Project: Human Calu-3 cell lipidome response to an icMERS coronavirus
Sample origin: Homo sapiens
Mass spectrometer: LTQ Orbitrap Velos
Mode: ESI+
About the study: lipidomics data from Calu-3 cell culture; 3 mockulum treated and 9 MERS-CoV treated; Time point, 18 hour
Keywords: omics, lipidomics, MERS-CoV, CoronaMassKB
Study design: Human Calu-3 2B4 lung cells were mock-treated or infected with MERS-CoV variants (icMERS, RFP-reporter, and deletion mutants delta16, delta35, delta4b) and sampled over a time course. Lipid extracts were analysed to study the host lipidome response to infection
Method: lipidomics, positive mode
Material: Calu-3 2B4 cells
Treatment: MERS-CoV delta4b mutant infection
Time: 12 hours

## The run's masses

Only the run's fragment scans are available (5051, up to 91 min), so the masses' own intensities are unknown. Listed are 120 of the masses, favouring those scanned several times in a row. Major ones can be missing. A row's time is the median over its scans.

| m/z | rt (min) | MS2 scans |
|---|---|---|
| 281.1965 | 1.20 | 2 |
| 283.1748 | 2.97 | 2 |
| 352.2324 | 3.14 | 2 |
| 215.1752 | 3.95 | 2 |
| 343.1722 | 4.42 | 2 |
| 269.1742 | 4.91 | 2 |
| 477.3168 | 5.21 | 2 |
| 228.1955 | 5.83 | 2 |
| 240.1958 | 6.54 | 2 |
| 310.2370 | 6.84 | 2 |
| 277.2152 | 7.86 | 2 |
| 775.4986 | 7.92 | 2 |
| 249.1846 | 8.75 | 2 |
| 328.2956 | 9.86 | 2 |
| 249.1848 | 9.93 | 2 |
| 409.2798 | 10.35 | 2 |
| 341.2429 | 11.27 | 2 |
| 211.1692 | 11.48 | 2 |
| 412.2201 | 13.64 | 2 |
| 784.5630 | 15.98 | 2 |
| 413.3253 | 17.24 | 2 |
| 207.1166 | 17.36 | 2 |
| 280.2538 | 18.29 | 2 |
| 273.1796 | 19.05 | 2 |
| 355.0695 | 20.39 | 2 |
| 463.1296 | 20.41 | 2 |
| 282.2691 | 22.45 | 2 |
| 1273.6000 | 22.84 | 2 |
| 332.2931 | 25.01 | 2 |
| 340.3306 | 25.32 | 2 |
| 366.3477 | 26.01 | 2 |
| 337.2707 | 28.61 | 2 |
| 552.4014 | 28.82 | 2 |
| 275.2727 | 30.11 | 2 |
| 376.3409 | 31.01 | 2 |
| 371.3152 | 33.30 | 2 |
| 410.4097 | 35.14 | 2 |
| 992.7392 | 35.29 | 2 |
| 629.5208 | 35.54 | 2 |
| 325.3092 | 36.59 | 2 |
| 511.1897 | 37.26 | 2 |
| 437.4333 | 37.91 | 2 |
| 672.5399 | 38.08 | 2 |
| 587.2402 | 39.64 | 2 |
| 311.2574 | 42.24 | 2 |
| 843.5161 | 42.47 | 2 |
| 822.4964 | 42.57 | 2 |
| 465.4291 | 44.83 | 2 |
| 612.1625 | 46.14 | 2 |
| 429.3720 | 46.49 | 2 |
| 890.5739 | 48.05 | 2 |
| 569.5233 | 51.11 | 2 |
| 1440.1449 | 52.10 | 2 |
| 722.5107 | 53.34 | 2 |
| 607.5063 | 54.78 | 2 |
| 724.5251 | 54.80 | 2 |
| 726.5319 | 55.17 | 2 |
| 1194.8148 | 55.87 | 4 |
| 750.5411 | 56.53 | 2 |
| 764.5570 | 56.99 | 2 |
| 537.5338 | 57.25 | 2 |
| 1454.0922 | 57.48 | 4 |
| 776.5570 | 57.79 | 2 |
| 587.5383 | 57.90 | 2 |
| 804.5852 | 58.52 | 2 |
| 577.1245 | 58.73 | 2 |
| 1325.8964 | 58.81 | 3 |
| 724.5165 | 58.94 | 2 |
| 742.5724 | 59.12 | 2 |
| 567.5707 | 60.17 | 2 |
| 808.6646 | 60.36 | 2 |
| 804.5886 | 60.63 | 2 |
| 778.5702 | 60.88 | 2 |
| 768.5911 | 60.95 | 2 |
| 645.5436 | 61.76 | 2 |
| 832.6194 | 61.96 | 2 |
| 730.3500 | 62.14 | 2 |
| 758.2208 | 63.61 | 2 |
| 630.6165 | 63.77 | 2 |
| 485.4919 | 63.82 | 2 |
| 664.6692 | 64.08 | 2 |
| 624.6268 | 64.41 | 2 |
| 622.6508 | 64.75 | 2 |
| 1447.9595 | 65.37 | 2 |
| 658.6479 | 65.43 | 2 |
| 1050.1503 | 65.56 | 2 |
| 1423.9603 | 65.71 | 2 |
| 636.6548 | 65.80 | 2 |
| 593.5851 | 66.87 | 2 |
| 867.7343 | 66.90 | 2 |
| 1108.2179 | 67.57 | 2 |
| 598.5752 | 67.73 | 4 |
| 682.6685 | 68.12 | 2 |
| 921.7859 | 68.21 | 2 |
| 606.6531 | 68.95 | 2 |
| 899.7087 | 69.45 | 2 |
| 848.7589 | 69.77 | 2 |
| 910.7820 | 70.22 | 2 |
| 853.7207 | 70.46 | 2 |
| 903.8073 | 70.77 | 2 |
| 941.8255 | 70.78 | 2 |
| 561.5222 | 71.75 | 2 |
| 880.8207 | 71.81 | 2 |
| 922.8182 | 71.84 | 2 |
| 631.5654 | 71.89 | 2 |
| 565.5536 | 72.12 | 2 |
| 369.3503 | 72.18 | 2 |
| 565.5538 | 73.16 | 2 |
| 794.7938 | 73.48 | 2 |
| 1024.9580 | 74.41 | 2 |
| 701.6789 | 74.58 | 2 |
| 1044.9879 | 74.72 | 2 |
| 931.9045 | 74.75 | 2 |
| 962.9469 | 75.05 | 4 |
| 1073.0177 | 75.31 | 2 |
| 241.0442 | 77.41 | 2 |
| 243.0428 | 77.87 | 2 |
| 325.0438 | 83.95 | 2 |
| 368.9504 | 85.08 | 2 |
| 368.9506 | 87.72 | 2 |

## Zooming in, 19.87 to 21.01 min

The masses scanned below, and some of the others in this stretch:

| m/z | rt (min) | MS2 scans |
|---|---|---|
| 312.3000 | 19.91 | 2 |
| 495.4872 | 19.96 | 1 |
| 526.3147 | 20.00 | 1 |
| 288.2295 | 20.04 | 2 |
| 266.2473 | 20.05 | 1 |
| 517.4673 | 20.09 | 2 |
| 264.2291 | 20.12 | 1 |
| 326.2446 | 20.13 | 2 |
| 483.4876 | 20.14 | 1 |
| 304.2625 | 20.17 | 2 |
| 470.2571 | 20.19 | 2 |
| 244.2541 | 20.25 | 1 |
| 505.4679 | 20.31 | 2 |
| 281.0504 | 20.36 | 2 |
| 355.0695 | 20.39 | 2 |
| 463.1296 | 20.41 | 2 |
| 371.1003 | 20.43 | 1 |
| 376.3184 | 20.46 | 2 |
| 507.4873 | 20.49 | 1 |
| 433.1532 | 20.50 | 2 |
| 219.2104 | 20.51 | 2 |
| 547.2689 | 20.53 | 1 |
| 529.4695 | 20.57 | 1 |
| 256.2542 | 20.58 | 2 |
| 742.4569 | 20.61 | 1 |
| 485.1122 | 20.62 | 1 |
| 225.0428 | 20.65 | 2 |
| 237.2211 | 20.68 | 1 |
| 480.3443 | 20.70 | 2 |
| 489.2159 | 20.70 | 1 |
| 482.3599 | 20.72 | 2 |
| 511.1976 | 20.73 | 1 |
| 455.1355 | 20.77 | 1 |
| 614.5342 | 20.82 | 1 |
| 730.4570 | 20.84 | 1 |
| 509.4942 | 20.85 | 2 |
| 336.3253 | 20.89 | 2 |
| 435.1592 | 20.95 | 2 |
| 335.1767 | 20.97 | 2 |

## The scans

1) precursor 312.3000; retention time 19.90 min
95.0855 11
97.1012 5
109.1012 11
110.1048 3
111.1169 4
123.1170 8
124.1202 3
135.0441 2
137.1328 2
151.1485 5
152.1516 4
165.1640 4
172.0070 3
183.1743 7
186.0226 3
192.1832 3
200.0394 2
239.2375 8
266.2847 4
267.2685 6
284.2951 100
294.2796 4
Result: Fragments with one fitting formula: 123.1170 C9H15+, 109.1012 C8H13+, 97.1012 C7H13+, 95.0855 C7H11+. Tentative formulas, best first: C18H38N3O+, score 0.46. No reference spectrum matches.

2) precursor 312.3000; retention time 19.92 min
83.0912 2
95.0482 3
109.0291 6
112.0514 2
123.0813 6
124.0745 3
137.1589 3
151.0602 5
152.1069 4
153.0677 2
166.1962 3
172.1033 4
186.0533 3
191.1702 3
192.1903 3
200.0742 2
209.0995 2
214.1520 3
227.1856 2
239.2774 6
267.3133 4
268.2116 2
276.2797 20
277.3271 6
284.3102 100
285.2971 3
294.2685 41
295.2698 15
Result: Precursor loses 2 H2O to 276.2797. Fragments with one fitting formula: 109.0291 C6H5O2+. No formula scored well. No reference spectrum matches.

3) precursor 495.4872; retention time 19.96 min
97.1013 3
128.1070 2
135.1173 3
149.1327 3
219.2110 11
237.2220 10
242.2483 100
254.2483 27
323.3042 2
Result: Tentative composition C31H63N2O2+. Confidence 0.80.
Possible structures for C31H62N2O2 [M+H]+ (probability): N-[(pentadecanoylamino)methyl]pentadecanamide, CCCCCCCCCCCCCCC(=O)NCNC(=O)CCCCCCCCCCCCCC: 0.24; other: 0.76
Peak assignments: 254.2483: C16H32NO+; 242.2483: C15H32NO+; 237.2220: C16H29O+; 219.2110: C16H27+

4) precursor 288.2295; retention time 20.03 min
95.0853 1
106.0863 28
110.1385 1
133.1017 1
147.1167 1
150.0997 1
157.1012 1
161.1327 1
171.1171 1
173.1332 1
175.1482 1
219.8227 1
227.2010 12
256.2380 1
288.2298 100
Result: The ion is C17H31NNaO+. Another ion of the same compound would help confirm this.

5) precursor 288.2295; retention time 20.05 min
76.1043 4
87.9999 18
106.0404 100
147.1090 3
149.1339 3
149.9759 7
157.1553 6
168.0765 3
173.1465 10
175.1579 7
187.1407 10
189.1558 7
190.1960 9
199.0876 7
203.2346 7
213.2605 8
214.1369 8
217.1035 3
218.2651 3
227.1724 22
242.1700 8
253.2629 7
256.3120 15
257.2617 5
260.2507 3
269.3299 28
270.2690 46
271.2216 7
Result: The ion is C17H31NNaO+. Another ion of the same compound would help confirm this. Some main peaks are unassigned, so the spectrum may be mixed.

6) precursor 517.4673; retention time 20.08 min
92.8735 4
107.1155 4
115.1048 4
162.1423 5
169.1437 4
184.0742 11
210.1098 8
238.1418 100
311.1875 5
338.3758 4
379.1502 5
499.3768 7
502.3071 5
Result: Tentative composition C31H62N2NaO2+. Another ion of the same compound would help confirm this.

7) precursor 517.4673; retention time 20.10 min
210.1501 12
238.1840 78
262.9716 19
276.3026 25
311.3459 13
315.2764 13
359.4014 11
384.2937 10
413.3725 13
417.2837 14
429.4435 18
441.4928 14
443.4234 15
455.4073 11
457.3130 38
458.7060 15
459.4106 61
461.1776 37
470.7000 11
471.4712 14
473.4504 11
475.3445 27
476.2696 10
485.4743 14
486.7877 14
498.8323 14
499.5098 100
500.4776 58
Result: Tentative composition C31H62N2NaO2+. Another ion of the same compound would help confirm this. Some main peaks are unassigned, so the spectrum may be mixed.

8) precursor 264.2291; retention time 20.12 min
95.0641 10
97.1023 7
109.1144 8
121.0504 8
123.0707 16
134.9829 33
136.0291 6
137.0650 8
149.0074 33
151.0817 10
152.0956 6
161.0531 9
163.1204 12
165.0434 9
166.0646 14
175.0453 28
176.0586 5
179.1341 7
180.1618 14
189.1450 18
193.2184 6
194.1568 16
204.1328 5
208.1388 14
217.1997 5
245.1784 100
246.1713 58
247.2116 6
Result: Tentative composition C15H31NNaO+. Another ion of the same compound would help confirm this. Some main peaks are unassigned, so the spectrum may be mixed.

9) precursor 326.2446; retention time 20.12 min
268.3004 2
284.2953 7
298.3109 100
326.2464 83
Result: The ion is C20H33NNaO+. Another ion of the same compound would help confirm this.

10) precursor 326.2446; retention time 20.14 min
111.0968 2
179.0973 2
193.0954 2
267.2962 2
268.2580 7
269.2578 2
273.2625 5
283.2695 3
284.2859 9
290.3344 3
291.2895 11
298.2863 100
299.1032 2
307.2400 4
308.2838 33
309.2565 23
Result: Tentative composition C20H33NNaO+. Another ion of the same compound would help confirm this. Some main peaks are unassigned, so the spectrum may be mixed.

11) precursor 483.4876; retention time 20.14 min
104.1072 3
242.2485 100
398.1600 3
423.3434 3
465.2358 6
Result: Tentative composition C30H63N2O2+. Confidence 0.73.
Peak assignments: 242.2485: C15H32NO+

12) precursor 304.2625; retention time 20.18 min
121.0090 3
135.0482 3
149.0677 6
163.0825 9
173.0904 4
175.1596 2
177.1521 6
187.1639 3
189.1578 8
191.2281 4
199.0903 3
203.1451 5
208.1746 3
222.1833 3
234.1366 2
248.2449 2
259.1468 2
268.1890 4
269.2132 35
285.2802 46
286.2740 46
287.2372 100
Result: Tentative composition C20H34NO+.

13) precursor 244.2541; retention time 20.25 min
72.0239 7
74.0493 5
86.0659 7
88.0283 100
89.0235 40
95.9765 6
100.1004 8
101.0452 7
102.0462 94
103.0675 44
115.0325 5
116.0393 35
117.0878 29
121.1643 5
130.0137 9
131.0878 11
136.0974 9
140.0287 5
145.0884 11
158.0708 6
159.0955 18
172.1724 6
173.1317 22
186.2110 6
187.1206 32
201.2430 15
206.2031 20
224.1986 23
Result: No formula scored well. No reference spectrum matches.

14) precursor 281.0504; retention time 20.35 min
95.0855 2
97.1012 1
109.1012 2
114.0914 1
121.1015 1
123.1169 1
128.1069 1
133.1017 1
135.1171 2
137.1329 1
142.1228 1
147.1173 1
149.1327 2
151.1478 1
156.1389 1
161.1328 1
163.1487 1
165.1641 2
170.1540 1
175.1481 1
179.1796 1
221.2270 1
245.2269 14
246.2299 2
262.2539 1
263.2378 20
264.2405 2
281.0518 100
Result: No formula scored well. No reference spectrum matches.

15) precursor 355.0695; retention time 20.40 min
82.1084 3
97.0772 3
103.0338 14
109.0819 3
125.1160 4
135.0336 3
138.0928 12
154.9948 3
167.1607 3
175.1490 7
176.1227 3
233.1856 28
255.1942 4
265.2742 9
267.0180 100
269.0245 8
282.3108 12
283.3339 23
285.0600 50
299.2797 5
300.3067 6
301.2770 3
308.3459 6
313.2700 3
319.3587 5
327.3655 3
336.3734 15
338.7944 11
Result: Reads as siloxane background ion. This scan alone may not settle the call. Confidence 0.93.

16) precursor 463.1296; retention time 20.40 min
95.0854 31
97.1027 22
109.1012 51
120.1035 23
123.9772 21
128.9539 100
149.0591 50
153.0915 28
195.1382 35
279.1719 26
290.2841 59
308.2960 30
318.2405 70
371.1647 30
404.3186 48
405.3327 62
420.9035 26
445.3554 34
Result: Fragments with one fitting formula: 153.0915 C9H13O2+, 109.1012 C8H13+, 95.0854 C7H11+. No formula scored well. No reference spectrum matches.

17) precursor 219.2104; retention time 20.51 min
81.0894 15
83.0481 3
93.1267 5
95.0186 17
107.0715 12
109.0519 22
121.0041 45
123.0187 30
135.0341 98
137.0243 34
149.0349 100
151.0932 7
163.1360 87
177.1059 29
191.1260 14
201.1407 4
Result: The ion is C16H27+. This scan alone may not settle the call. Some main peaks are unassigned, so the spectrum may be mixed.

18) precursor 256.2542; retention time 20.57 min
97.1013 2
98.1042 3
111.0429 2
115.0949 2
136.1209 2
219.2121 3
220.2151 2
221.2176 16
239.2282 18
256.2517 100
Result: Precursor loses NH3 to 239.2282, H2O + NH3 to 221.2176. No formula scored well. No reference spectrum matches.

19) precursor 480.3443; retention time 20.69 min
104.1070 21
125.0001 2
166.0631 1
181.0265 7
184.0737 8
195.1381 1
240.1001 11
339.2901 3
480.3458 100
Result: Likely formula C24H50NO6P ([M+H]+, ion C24H51NO6P+). Confidence 0.96.
Peak assignments: 480.3458: C24H51NO6P+ precursor; 339.2901: C21H39O3+; 240.1001: C8H19NO5P+; 184.0737: C5H15NO4P+; 181.0265: C5H10O5P+; 125.0001: C2H6O4P+; 104.1070: C5H14NO+

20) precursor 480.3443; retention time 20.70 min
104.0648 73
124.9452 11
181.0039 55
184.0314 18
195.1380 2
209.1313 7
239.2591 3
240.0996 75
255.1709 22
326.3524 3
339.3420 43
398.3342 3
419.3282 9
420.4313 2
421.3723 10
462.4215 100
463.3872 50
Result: The ion is C24H51NO6P+. This scan alone may not settle the call.

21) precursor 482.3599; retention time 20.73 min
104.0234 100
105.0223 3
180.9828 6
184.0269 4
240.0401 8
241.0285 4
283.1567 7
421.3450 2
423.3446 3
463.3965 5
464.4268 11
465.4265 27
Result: The ion is C24H53NO6P+. This scan alone may not settle the call.

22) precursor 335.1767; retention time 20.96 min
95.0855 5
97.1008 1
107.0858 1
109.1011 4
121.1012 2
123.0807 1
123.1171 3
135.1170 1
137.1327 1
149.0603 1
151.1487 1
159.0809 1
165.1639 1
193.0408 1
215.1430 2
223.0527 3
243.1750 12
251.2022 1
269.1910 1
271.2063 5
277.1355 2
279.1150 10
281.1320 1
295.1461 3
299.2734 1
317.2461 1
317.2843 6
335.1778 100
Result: Precursor loses C4H8 to 279.1150. Fragments with one fitting formula: 165.1639 C12H21+, 151.1487 C11H19+, 137.1327 C10H17+, 135.1170 C10H15+, 123.1171 C9H15+, 123.0807 C8H11O+, 121.1012 C9H13+, 109.1011 C8H13+, 107.0858 C8H11+, 97.1008 C7H13+, 95.0855 C7H11+. No formula scored well. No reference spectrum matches.

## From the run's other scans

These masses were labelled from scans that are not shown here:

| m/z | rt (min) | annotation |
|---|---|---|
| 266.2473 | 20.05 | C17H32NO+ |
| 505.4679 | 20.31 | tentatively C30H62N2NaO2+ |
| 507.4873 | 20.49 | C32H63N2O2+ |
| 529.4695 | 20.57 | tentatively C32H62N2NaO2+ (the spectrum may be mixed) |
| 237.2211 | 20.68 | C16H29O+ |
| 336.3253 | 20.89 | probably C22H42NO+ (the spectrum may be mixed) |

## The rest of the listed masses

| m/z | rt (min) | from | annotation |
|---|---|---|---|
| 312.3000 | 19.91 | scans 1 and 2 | unknown |
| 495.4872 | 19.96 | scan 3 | tentatively C31H63N2O2+ |
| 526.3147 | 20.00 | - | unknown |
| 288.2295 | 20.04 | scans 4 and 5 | probably C17H31NNaO+ |
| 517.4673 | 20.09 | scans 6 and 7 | tentatively C31H62N2NaO2+ |
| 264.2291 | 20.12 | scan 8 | tentatively C15H31NNaO+ (the spectrum may be mixed) |
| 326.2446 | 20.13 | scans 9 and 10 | probably C20H33NNaO+ |
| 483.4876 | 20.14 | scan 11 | tentatively C30H63N2O2+ |
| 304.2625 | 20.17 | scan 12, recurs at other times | tentatively C20H34NO+ (perhaps background, or a peak's tail) |
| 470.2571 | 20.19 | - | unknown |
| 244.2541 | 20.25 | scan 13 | unknown |
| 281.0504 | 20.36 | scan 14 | unknown |
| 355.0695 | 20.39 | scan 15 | probably a siloxane background ion |
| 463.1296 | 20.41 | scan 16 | unknown |
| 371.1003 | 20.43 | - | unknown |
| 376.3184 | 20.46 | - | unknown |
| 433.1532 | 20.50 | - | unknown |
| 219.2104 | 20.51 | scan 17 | probably C16H27+ (the spectrum may be mixed) |
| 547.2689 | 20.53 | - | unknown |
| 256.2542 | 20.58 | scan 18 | unknown |
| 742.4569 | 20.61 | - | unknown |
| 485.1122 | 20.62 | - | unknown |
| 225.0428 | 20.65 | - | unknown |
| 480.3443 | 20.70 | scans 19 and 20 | probably C24H50NO6P [M+H]+ |
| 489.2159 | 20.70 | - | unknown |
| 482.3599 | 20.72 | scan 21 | probably C24H53NO6P+ |
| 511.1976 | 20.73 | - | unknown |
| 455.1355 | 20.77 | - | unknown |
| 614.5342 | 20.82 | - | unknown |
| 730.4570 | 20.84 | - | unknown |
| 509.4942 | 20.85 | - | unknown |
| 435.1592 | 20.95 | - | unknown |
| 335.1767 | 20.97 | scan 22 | unknown |